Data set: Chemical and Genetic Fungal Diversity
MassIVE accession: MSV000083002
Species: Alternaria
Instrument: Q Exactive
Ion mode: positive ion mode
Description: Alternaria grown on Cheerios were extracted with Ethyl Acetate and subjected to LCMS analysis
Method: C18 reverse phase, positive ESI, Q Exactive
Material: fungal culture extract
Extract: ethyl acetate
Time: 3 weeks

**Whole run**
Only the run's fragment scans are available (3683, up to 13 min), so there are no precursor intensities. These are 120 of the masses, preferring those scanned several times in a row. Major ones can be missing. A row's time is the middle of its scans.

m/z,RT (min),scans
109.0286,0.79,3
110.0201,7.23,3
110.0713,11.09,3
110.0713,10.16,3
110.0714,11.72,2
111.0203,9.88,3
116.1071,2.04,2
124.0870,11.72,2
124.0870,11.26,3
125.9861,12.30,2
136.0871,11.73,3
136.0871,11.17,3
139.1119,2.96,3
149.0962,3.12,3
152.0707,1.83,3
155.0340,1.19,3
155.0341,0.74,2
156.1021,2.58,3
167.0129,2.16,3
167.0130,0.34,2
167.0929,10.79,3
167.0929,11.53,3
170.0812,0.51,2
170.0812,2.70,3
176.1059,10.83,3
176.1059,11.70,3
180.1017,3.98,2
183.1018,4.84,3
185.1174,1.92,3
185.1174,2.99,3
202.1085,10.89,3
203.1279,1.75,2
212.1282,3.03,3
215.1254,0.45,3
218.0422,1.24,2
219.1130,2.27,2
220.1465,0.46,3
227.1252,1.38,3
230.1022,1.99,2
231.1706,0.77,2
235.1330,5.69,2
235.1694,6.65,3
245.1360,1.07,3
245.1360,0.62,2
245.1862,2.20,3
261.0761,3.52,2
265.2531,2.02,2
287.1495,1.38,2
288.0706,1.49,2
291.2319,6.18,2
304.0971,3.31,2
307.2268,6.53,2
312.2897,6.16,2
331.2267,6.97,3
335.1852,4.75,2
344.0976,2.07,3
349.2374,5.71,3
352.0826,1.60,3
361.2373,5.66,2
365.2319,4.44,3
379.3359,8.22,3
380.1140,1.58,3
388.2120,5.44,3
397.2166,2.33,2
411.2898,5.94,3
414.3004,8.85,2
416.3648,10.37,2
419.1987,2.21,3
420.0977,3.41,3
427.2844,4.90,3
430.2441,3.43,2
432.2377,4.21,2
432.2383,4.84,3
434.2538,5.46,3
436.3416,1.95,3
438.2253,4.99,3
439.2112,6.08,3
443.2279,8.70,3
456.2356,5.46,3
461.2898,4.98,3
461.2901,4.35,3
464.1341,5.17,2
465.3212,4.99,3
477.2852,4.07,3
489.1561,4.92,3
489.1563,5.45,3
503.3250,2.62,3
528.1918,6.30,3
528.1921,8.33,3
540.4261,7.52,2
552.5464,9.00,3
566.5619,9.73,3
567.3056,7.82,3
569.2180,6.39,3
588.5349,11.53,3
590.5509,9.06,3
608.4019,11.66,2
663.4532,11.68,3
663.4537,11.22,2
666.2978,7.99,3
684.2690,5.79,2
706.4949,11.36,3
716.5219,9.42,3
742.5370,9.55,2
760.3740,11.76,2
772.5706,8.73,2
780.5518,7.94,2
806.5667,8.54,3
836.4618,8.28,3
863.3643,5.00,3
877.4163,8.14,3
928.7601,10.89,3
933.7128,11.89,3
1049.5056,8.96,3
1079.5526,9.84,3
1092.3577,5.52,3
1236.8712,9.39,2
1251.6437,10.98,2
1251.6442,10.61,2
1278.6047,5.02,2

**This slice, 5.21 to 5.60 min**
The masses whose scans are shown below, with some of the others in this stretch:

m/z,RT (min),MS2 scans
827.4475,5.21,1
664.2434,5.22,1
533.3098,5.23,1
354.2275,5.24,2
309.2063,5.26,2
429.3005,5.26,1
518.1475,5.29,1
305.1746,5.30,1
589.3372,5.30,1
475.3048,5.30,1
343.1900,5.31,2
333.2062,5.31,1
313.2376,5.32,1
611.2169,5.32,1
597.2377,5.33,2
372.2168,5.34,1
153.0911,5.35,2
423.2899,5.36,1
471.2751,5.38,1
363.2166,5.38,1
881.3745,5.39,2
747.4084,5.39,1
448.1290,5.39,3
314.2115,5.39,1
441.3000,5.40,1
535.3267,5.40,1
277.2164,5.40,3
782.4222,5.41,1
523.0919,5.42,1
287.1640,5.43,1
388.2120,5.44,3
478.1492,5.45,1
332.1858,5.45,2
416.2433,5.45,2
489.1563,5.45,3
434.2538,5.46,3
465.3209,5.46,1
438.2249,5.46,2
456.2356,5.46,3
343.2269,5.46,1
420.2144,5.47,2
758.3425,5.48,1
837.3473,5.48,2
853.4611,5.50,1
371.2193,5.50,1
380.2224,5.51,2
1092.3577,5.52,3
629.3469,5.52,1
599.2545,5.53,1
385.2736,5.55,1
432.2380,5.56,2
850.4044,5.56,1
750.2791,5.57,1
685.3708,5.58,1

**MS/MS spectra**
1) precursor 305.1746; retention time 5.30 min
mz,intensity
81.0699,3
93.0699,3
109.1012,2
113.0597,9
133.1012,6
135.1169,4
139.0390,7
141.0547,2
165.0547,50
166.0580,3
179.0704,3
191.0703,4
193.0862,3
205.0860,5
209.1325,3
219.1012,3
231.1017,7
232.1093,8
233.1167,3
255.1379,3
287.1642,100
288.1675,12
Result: Composition C18H25O4+; not identified further. Confidence 1.00.
Peaks: 287.1642: C18H23O3+ (H2O lost); 231.1017: C14H15O3+ (C4H10O lost); 205.0860: C12H13O3+ (C6H12O lost); 165.0547: C9H9O3+ (C9H16O lost); 139.0390: C7H7O3+ (C11H18O lost); 133.1012: C10H13+ (C8H12O4 lost); 113.0597: C6H9O2+ (C12H16O2 lost)

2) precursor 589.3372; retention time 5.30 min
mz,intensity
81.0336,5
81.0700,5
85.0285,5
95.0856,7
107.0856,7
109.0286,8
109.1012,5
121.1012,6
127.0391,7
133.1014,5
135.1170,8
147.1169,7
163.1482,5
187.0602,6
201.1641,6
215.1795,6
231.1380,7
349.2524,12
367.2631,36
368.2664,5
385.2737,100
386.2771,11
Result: Likely formula C33H48O9 ([M+H]+, ion C33H49O9+). Confidence 0.91.
Peaks: 385.2737: C25H37O3+; 367.2631: C25H35O2+; 349.2524: C25H33O+; 231.1380: C15H19O2+; 215.1795: C16H23+; 201.1641: C15H21+; 187.0602: C8H11O5+; 163.1482: C12H19+; 147.1169: C11H15+; 135.1170: C10H15+; 133.1014: C10H13+; 127.0391: C6H7O3+; 121.1012: C9H13+; 109.1012: C8H13+; 109.0286: C6H5O2+; 107.0856: C8H11+; 95.0856: C7H11+; 85.0285: C4H5O2+; 81.0700: C6H9+; 81.0336: C5H5O+

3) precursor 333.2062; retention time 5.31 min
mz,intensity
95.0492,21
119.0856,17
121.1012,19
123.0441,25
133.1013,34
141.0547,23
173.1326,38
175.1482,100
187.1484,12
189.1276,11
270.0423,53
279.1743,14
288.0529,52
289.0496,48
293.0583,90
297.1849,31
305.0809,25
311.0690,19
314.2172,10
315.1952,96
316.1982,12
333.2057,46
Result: Likely formula C20H28O4 ([M+H]+, ion C20H29O4+). Confidence 0.97.
Peaks: 333.2057: C20H29O4+ (precursor); 315.1952: C20H27O3+ (H2O lost); 297.1849: C20H25O2+ (2 H2O lost); 279.1743: C20H23O+ (3 H2O lost); 189.1276: C13H17O+ (C7H12O3 lost); 187.1484: C14H19+ (C6H10O4 lost); 175.1482: C13H19+ (C7H10O4 lost); 173.1326: C13H17+ (C7H12O4 lost); 141.0547: C7H9O3+ (C13H20O lost); 133.1013: C10H13+; 123.0441: C7H7O2+; 121.1012: C9H13+; 119.0856: C9H11+; 95.0492: C6H7O+
Structure candidates for C20H28O4 [M+H]+, most likely first: Marrubiin, CC1CC2OC(=O)C3(C)CCCC(C)(C23)C1(O)CCc1ccoc1 (0.22); CC1=CCCC2C1(C)C(O)CC(C)C21CC(c2ccoc2)OC1O (0.03); none of these (0.75)

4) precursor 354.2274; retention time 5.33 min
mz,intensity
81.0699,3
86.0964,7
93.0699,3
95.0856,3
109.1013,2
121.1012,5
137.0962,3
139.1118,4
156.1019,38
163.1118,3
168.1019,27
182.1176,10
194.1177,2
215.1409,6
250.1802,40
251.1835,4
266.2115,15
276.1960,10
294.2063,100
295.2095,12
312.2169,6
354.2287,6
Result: Likely formula C19H31NO5 ([M+H]+, ion C19H32NO5+). Confidence 0.94.
Peaks: 354.2287: C19H32NO5+ (precursor); 312.2169: C17H30NO4+ (C2H2O lost); 294.2063: C17H28NO3+ (C2H4O2 lost); 276.1960: C17H26NO2+ (C2H6O3 lost); 266.2115: C16H28NO2+ (C3H4O3 lost); 250.1802: C15H24NO2+ (C4H8O3 lost); 182.1176: C10H16NO2+ (C9H16O3 lost); 168.1019: C9H14NO2+ (C10H18O3 lost); 156.1019: C8H14NO2+ (C11H18O3 lost); 121.1012: C9H13+; 86.0964: C5H12N+

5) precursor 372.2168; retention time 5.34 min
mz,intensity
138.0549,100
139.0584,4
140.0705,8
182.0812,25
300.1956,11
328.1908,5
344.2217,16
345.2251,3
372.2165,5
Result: Composition C22H30NO4+; not identified further. Confidence 0.95.
Peaks: 372.2165: C22H30NO4+ (precursor); 344.2217: C21H30NO3+ (CO lost); 328.1908: C20H26NO3+ (C2H4O lost); 300.1956: C19H26NO2+ (C3H4O2 lost); 182.0812: C9H12NO3+ (C13H18O lost); 140.0705: C7H10NO2+; 138.0549: C7H8NO2+

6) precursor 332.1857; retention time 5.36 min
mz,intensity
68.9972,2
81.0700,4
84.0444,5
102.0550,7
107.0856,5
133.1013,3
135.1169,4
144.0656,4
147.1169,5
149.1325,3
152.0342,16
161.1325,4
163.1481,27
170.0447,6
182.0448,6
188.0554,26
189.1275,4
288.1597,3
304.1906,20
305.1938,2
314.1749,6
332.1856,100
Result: Composition C19H26NO4+; not identified further. Confidence 1.00.
Peaks: 332.1856: C19H26NO4+ (precursor); 314.1749: C19H24NO3+ (H2O lost); 304.1906: C18H26NO3+ (CO lost); 288.1597: C17H22NO3+ (C2H4O lost); 189.1275: C13H17O+ (C6H9NO3 lost); 182.0448: C8H8NO4+ (C11H18 lost); 170.0447: C7H8NO4+ (C12H18 lost); 163.1481: C12H19+ (C7H7NO4 lost); 161.1325: C12H17+ (C7H9NO4 lost); 152.0342: C7H6NO3+ (C12H20O lost); 149.1325: C11H17+ (C8H9NO4 lost); 147.1169: C11H15+ (C8H11NO4 lost); 144.0656: C6H10NO3+ (C13H16O lost); 135.1169: C10H15+ (C9H11NO4 lost); 133.1013: C10H13+ (C9H13NO4 lost); 107.0856: C8H11+; 102.0550: C4H8NO2+; 84.0444: C4H6NO+; 81.0700: C6H9+; 68.9972: C3HO2+

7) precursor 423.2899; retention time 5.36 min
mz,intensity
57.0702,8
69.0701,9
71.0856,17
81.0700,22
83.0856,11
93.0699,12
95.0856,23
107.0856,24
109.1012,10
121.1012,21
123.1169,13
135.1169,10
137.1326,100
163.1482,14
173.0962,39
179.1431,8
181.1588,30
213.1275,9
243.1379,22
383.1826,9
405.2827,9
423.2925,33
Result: Ion formula probably C28H39O3+. Confidence 0.81.
Peaks: 423.2925: C28H39O3+ (precursor); 243.1379: C16H19O2+ (C12H20O lost); 213.1275: C15H17O+; 181.1588: C12H21O+; 179.1431: C12H19O+; 173.0962: C12H13O+; 163.1482: C12H19+; 137.1326: C10H17+; 135.1169: C10H15+; 123.1169: C9H15+; 121.1012: C9H13+; 109.1012: C8H13+; 107.0856: C8H11+; 95.0856: C7H11+; 93.0699: C7H9+; 83.0856: C6H11+; 81.0700: C6H9+; 71.0856: C5H11+; 69.0701: C5H9+; 57.0702: C4H9+

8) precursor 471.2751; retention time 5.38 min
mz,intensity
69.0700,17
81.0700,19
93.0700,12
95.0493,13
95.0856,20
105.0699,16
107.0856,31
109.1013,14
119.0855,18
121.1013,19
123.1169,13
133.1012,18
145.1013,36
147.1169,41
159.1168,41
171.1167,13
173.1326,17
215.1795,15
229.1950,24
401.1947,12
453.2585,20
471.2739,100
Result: Composition C28H39O6+; not identified further. Confidence 0.99.
Peaks: 471.2739: C28H39O6+ (precursor); 401.1947: C23H29O6+ (C5H10 lost); 229.1950: C17H25+; 215.1795: C16H23+; 173.1326: C13H17+; 171.1167: C13H15+; 159.1168: C12H15+; 147.1169: C11H15+; 145.1013: C11H13+; 133.1012: C10H13+; 123.1169: C9H15+; 121.1013: C9H13+; 119.0855: C9H11+; 109.1013: C8H13+; 107.0856: C8H11+; 105.0699: C8H9+; 95.0856: C7H11+; 95.0493: C6H7O+; 93.0700: C7H9+; 81.0700: C6H9+; 69.0700: C5H9+

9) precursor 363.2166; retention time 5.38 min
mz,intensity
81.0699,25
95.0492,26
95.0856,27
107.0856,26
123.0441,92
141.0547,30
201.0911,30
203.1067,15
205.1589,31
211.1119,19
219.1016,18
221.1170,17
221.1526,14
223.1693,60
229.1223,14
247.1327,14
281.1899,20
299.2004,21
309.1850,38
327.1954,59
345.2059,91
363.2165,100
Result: Likely formula C21H30O5 ([M+H]+, ion C21H31O5+). Confidence 0.97. Class: Prenol lipids.
Peaks: 363.2165: C21H31O5+ (precursor); 345.2059: C21H29O4+ (H2O lost); 327.1954: C21H27O3+ (2 H2O lost); 309.1850: C21H25O2+ (3 H2O lost); 299.2004: C20H27O2+ (CH2O2 + H2O lost); 281.1899: C20H25O+; 247.1327: C15H19O3+ (C6H12O2 lost); 229.1223: C15H17O2+ (C6H14O3 lost); 223.1693: C14H23O2+ (C7H8O3 lost); 221.1170: C13H17O3+ (C8H14O2 lost); 219.1016: C13H15O3+ (C8H16O2 lost); 205.1589: C14H21O+ (C7H10O4 lost); 203.1067: C13H15O2+ (C8H16O3 lost); 201.0911: C13H13O2+ (C8H18O3 lost); 141.0547: C7H9O3+; 123.0441: C7H7O2+; 107.0856: C8H11+; 95.0856: C7H11+; 95.0492: C6H7O+; 81.0699: C6H9+
Structure candidates for C21H30O5 [M+H]+, most likely first: Tricycloalternarene K, CC(CCCC(C)C1=CCC2(C)OC3=C(CC12)C(=O)CCC3O)C(=O)O (0.08); CC(CCCC(C)C1=CCC2(C)OC3=C(CC12)C(=O)C(O)CC3)C(=O)O (0.04); CC(C=O)=CCCC(C)C1=CCC(C)(O)C1CC1=C(O)CCC(O)C1=O (0.03); none of these (0.85)

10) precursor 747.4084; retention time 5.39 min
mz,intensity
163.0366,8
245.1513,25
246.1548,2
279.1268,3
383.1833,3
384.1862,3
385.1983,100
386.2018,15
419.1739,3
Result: Comes out with scan 9, and the two masses fit one molecule, C21H30O5, as [M+H]+ there and [2M+Na]+ here. So this ion is probably C42H60NaO10+.
Peaks: 385.1983: C21H30NaO5+; 245.1513: C14H22NaO2+; 163.0366: C7H8NaO3+

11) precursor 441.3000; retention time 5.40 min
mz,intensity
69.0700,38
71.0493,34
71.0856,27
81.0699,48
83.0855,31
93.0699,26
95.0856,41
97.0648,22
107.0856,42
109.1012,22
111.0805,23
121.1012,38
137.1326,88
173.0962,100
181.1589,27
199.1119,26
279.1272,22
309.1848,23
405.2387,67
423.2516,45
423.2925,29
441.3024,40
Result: Composition C28H41O4+; not identified further. Confidence 0.93.
Peaks: 441.3024: C28H41O4+ (precursor); 309.1848: C21H25O2+ (C7H16O2 lost); 199.1119: C14H15O+; 181.1589: C12H21O+; 173.0962: C12H13O+; 137.1326: C10H17+; 121.1012: C9H13+; 111.0805: C7H11O+; 109.1012: C8H13+; 107.0856: C8H11+; 97.0648: C6H9O+; 95.0856: C7H11+; 93.0699: C7H9+; 83.0855: C6H11+; 81.0699: C6H9+; 71.0856: C5H11+; 71.0493: C4H7O+; 69.0700: C5H9+

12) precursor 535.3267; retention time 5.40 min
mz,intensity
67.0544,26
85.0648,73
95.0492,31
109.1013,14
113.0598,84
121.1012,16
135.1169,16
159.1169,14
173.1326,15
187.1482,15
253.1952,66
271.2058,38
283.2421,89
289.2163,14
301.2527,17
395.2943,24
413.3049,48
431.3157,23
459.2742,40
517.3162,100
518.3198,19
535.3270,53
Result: Composition C30H47O8+; not identified further. Confidence 0.99. Class: Steroids and steroid derivatives.
Peaks: 535.3270: C30H47O8+ (precursor); 517.3162: C30H45O7+ (H2O lost); 459.2742: C27H39O6+ (C3H8O2 lost); 431.3157: C27H43O4+ (C3H4O4 lost); 413.3049: C27H41O3+ (C3H6O5 lost); 395.2943: C27H39O2+ (C3H8O6 lost); 301.2527: C21H33O+; 289.2163: C19H29O2+; 283.2421: C21H31+; 271.2058: C19H27O+; 253.1952: C19H25+; 187.1482: C14H19+; 173.1326: C13H17+; 159.1169: C12H15+; 135.1169: C10H15+; 121.1012: C9H13+; 113.0598: C6H9O2+; 109.1013: C8H13+; 95.0492: C6H7O+; 85.0648: C5H9O+; 67.0544: C5H7+

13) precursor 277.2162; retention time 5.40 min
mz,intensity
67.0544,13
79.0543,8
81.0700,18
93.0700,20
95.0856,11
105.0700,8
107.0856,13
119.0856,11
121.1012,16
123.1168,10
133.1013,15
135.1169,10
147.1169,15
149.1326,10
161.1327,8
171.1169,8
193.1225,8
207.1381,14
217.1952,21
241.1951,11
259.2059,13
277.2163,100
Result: Composition C18H29O2+; not identified further. Confidence 1.00. Class: Fatty Acyls.
Peaks: 277.2163: C18H29O2+ (precursor); 259.2059: C18H27O+ (H2O lost); 241.1951: C18H25+ (2 H2O lost); 217.1952: C16H25+ (C2H4O2 lost); 207.1381: C13H19O2+ (C5H10 lost); 193.1225: C12H17O2+ (C6H12 lost); 161.1327: C12H17+ (C6H12O2 lost); 149.1326: C11H17+ (C7H12O2 lost); 147.1169: C11H15+ (C7H14O2 lost); 135.1169: C10H15+ (C8H14O2 lost); 133.1013: C10H13+ (C8H16O2 lost); 123.1168: C9H15+ (C9H14O2 lost); 121.1012: C9H13+ (C9H16O2 lost); 119.0856: C9H11+ (C9H18O2 lost); 107.0856: C8H11+ (C10H18O2 lost); 105.0700: C8H9+ (C10H20O2 lost); 95.0856: C7H11+ (C11H18O2 lost); 93.0700: C7H9+ (C11H20O2 lost); 81.0700: C6H9+ (C12H20O2 lost); 79.0543: C6H7+ (C12H22O2 lost); 67.0544: C5H7+

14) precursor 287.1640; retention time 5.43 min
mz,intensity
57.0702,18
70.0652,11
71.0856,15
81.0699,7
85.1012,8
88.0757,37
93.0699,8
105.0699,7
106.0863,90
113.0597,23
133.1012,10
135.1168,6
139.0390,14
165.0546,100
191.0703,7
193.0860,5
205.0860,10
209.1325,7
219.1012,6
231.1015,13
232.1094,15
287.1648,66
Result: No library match. No confident formula. Precursor loses C4H8 to 231.1015. Low-mass fragments fit 139.0390 C7H7O3+, 135.1168 C10H15+, 133.1012 C10H13+, 113.0597 C6H9O2+, 106.0863 C4H12NO2+, 105.0699 C8H9+, 93.0699 C7H9+, 88.0757 C4H10NO+, 85.1012 C6H13+, 81.0699 C6H9+, 71.0856 C5H11+, 70.0652 C4H8N+, 57.0702 C4H9+.

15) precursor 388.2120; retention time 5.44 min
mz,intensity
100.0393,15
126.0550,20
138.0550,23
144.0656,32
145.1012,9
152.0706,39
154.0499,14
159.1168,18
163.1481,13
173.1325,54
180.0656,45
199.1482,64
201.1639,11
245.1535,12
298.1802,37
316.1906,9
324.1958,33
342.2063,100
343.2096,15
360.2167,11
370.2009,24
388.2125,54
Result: Composition C22H30NO5+; not identified further. Confidence 1.00.
Peaks: 388.2125: C22H30NO5+ (precursor); 370.2009: C22H28NO4+ (H2O lost); 360.2167: C21H30NO4+ (CO lost); 342.2063: C21H28NO3+ (CH2O2 lost); 324.1958: C21H26NO2+ (CH2O2 + H2O lost); 316.1906: C19H26NO3+ (C3H4O2 lost); 298.1802: C19H24NO2+ (C3H6O3 lost); 245.1535: C16H21O2+ (C6H9NO3 lost); 201.1639: C15H21+ (C7H9NO5 lost); 199.1482: C15H19+ (C7H11NO5 lost); 180.0656: C9H10NO3+; 173.1325: C13H17+; 163.1481: C12H19+; 159.1168: C12H15+; 154.0499: C7H8NO3+; 152.0706: C8H10NO2+; 145.1012: C11H13+; 144.0656: C6H10NO3+; 138.0550: C7H8NO2+; 126.0550: C6H8NO2+; 100.0393: C4H6NO2+

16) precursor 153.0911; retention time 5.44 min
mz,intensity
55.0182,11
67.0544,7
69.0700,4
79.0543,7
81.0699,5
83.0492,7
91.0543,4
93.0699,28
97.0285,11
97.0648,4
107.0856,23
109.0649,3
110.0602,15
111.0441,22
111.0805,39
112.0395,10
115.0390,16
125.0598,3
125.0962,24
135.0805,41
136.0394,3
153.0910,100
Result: Composition C9H13O2+; not identified further. Confidence 1.00.
Peaks: 153.0910: C9H13O2+ (precursor); 135.0805: C9H11O+ (H2O lost); 125.0962: C8H13O+ (CO lost); 125.0598: C7H9O2+ (C2H4 lost); 111.0805: C7H11O+ (C2H2O lost); 111.0441: C6H7O2+ (C3H6 lost); 109.0649: C7H9O+ (C2H4O lost); 107.0856: C8H11+ (CH2O2 lost); 97.0648: C6H9O+ (C3H4O lost); 97.0285: C5H5O2+ (C4H8 lost); 93.0699: C7H9+ (C2H4O2 lost); 91.0543: C7H7+ (C2H6O2 lost); 83.0492: C5H7O+ (C4H6O lost); 81.0699: C6H9+ (C3H4O2 lost); 79.0543: C6H7+ (C3H6O2 lost); 69.0700: C5H9+ (C4H4O2 lost); 67.0544: C5H7+ (C4H6O2 lost); 55.0182: C3H3O+ (C6H10O lost)

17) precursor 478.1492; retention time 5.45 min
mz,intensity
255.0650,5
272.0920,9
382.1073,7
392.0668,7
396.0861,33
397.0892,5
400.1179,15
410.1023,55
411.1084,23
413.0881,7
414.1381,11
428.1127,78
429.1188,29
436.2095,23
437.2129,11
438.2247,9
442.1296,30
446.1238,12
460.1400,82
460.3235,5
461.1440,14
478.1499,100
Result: Likely formula C26H23NO8 ([M+H]+, ion C26H24NO8+). Confidence 0.95.
Peaks: 478.1499: C26H24NO8+ (precursor); 460.1400: C26H22NO7+ (H2O lost); 446.1238: C25H20NO7+ (CH4O lost); 442.1296: C26H20NO6+ (2 H2O lost); 428.1127: C25H18NO6+; 410.1023: C25H16NO5+; 400.1179: C24H18NO5+ (C2H6O3 lost); 396.0861: C24H14NO5+; 382.1073: C24H16NO4+; 272.0920: C15H14NO4+; 255.0650: C15H11O4+

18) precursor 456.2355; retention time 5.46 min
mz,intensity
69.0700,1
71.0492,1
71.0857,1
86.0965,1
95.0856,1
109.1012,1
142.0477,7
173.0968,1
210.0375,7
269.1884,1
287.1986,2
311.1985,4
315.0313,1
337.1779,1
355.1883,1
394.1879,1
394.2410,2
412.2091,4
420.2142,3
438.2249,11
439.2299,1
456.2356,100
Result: Likely formula C24H35NO6 ([M+Na]+, ion C24H35NNaO6+). Confidence 0.97.
Peaks: 456.2356: C24H35NNaO6+ (precursor); 438.2249: C24H33NNaO5+ (H2O lost); 412.2091: C22H31NNaO5+ (C2H4O lost); 355.1883: C20H28NaO4+ (C4H7NO2 lost); 337.1779: C20H26NaO3+ (C4H9NO3 lost); 311.1985: C19H28NaO2+ (C5H7NO4 lost); 287.1986: C17H28NaO2+ (C7H7NO4 lost); 269.1884: C17H26NaO+ (C7H9NO5 lost); 210.0375: C7H9NNaO5+; 173.0968: C12H13O+; 142.0477: C4H9NNaO3+; 109.1012: C8H13+; 95.0856: C7H11+; 86.0965: C5H12N+; 71.0857: C5H11+; 71.0492: C4H7O+; 69.0700: C5H9+

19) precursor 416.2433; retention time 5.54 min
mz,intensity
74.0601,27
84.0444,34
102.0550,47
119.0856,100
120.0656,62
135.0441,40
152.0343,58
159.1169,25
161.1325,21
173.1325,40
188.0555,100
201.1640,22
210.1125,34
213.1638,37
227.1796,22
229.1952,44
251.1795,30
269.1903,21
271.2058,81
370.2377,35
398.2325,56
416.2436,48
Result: Likely formula C24H33NO5 ([M+H]+, ion C24H34NO5+). Confidence 0.89.
Peaks: 416.2436: C24H34NO5+ (precursor); 398.2325: C24H32NO4+ (H2O lost); 370.2377: C23H32NO3+ (CH2O2 lost); 271.2058: C19H27O+ (C5H7NO4 lost); 269.1903: C19H25O+ (C5H9NO4 lost); 251.1795: C19H23+ (C5H11NO5 lost); 229.1952: C17H25+ (C7H9NO5 lost); 227.1796: C17H23+ (C7H11NO5 lost); 213.1638: C16H21+; 210.1125: C11H16NO3+; 201.1640: C15H21+; 188.0555: C7H10NO5+; 173.1325: C13H17+; 161.1325: C12H17+; 159.1169: C12H15+; 152.0343: C7H6NO3+; 135.0441: C8H7O2+; 120.0656: C4H10NO3+; 119.0856: C9H11+; 102.0550: C4H8NO2+; 84.0444: C4H6NO+; 74.0601: C3H8NO+

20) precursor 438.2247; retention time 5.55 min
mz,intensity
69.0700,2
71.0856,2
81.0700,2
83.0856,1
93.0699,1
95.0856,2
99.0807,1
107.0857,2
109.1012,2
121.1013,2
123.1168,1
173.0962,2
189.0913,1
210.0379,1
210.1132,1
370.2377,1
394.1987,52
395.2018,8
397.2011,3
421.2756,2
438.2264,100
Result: Likely formula C24H33NO5 ([M+Na]+, ion C24H33NNaO5+). Confidence 0.88.
Peaks: 438.2264: C24H33NNaO5+ (precursor); 397.2011: C24H29O5+; 394.1987: C22H29NNaO4+ (C2H4O lost); 173.0962: C12H13O+; 71.0856: C5H11+; 69.0700: C5H9+

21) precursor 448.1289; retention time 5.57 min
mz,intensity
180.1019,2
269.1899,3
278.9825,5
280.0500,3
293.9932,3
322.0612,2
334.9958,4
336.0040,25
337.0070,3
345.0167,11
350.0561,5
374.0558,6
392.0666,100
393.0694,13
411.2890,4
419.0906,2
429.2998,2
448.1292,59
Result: Reads as metal adduct ion. Confidence 0.50.

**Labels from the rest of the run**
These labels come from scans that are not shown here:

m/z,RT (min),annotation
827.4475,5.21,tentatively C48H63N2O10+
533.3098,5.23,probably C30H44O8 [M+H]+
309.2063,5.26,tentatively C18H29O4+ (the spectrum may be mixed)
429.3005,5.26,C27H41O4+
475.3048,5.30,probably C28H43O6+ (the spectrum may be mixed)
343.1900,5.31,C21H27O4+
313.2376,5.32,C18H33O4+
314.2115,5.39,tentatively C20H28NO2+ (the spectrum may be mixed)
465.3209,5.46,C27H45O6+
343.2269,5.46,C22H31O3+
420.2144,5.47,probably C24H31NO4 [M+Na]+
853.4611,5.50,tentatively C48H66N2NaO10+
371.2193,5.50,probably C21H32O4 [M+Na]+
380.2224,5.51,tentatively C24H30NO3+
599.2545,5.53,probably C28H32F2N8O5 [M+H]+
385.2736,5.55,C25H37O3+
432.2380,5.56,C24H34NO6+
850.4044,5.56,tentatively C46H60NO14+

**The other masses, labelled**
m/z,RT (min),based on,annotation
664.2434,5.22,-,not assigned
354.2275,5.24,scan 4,probably C19H31NO5 [M+H]+
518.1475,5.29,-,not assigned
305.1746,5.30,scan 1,C18H25O4+
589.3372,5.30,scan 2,probably C33H48O9 [M+H]+
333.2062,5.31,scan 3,probably C20H28O4 [M+H]+
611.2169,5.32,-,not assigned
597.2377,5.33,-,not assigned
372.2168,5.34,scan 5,C22H30NO4+
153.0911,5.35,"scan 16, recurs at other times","C9H13O2+ (perhaps background, or a peak's tail)"
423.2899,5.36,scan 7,tentatively C28H39O3+
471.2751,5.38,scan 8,C28H39O6+
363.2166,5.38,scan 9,probably C21H30O5 [M+H]+
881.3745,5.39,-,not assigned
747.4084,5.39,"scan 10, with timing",probably [2M+Na]+ of the molecule that gives 363.2166 (C21H30O5)
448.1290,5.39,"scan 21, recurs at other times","probably a metal adduct ion (perhaps background, or a peak's tail)"
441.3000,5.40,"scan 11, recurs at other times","C28H41O4+ (perhaps background, or a peak's tail)"
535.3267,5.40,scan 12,C30H47O8+
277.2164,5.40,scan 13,C18H29O2+
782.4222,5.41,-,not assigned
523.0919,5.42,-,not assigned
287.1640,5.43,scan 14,not assigned
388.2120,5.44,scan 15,C22H30NO5+
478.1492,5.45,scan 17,probably C26H23NO8 [M+H]+
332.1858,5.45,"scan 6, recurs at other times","C19H26NO4+ (perhaps background, or a peak's tail)"
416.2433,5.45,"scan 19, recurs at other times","probably C24H33NO5 [M+H]+ (perhaps background, or a peak's tail)"
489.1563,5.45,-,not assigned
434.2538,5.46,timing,probably [M+H]+ of the molecule that gives 456.2356 (C24H35NO6)
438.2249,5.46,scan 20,probably C24H33NO5 [M+Na]+
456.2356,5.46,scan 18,probably C24H35NO6 [M+Na]+
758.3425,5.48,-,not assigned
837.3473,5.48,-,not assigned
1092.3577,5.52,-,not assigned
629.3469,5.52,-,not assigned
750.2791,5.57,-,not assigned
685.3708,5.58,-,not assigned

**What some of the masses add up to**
- At 5.38 min, 2 masses probably come from one molecule, C21H30O5: 363.2166 [M+H]+ and 747.4084 [2M+Na]+.
- At 5.46 min, 2 masses probably come from one molecule, C24H35NO6: 456.2356 [M+Na]+ and 434.2538 [M+H]+.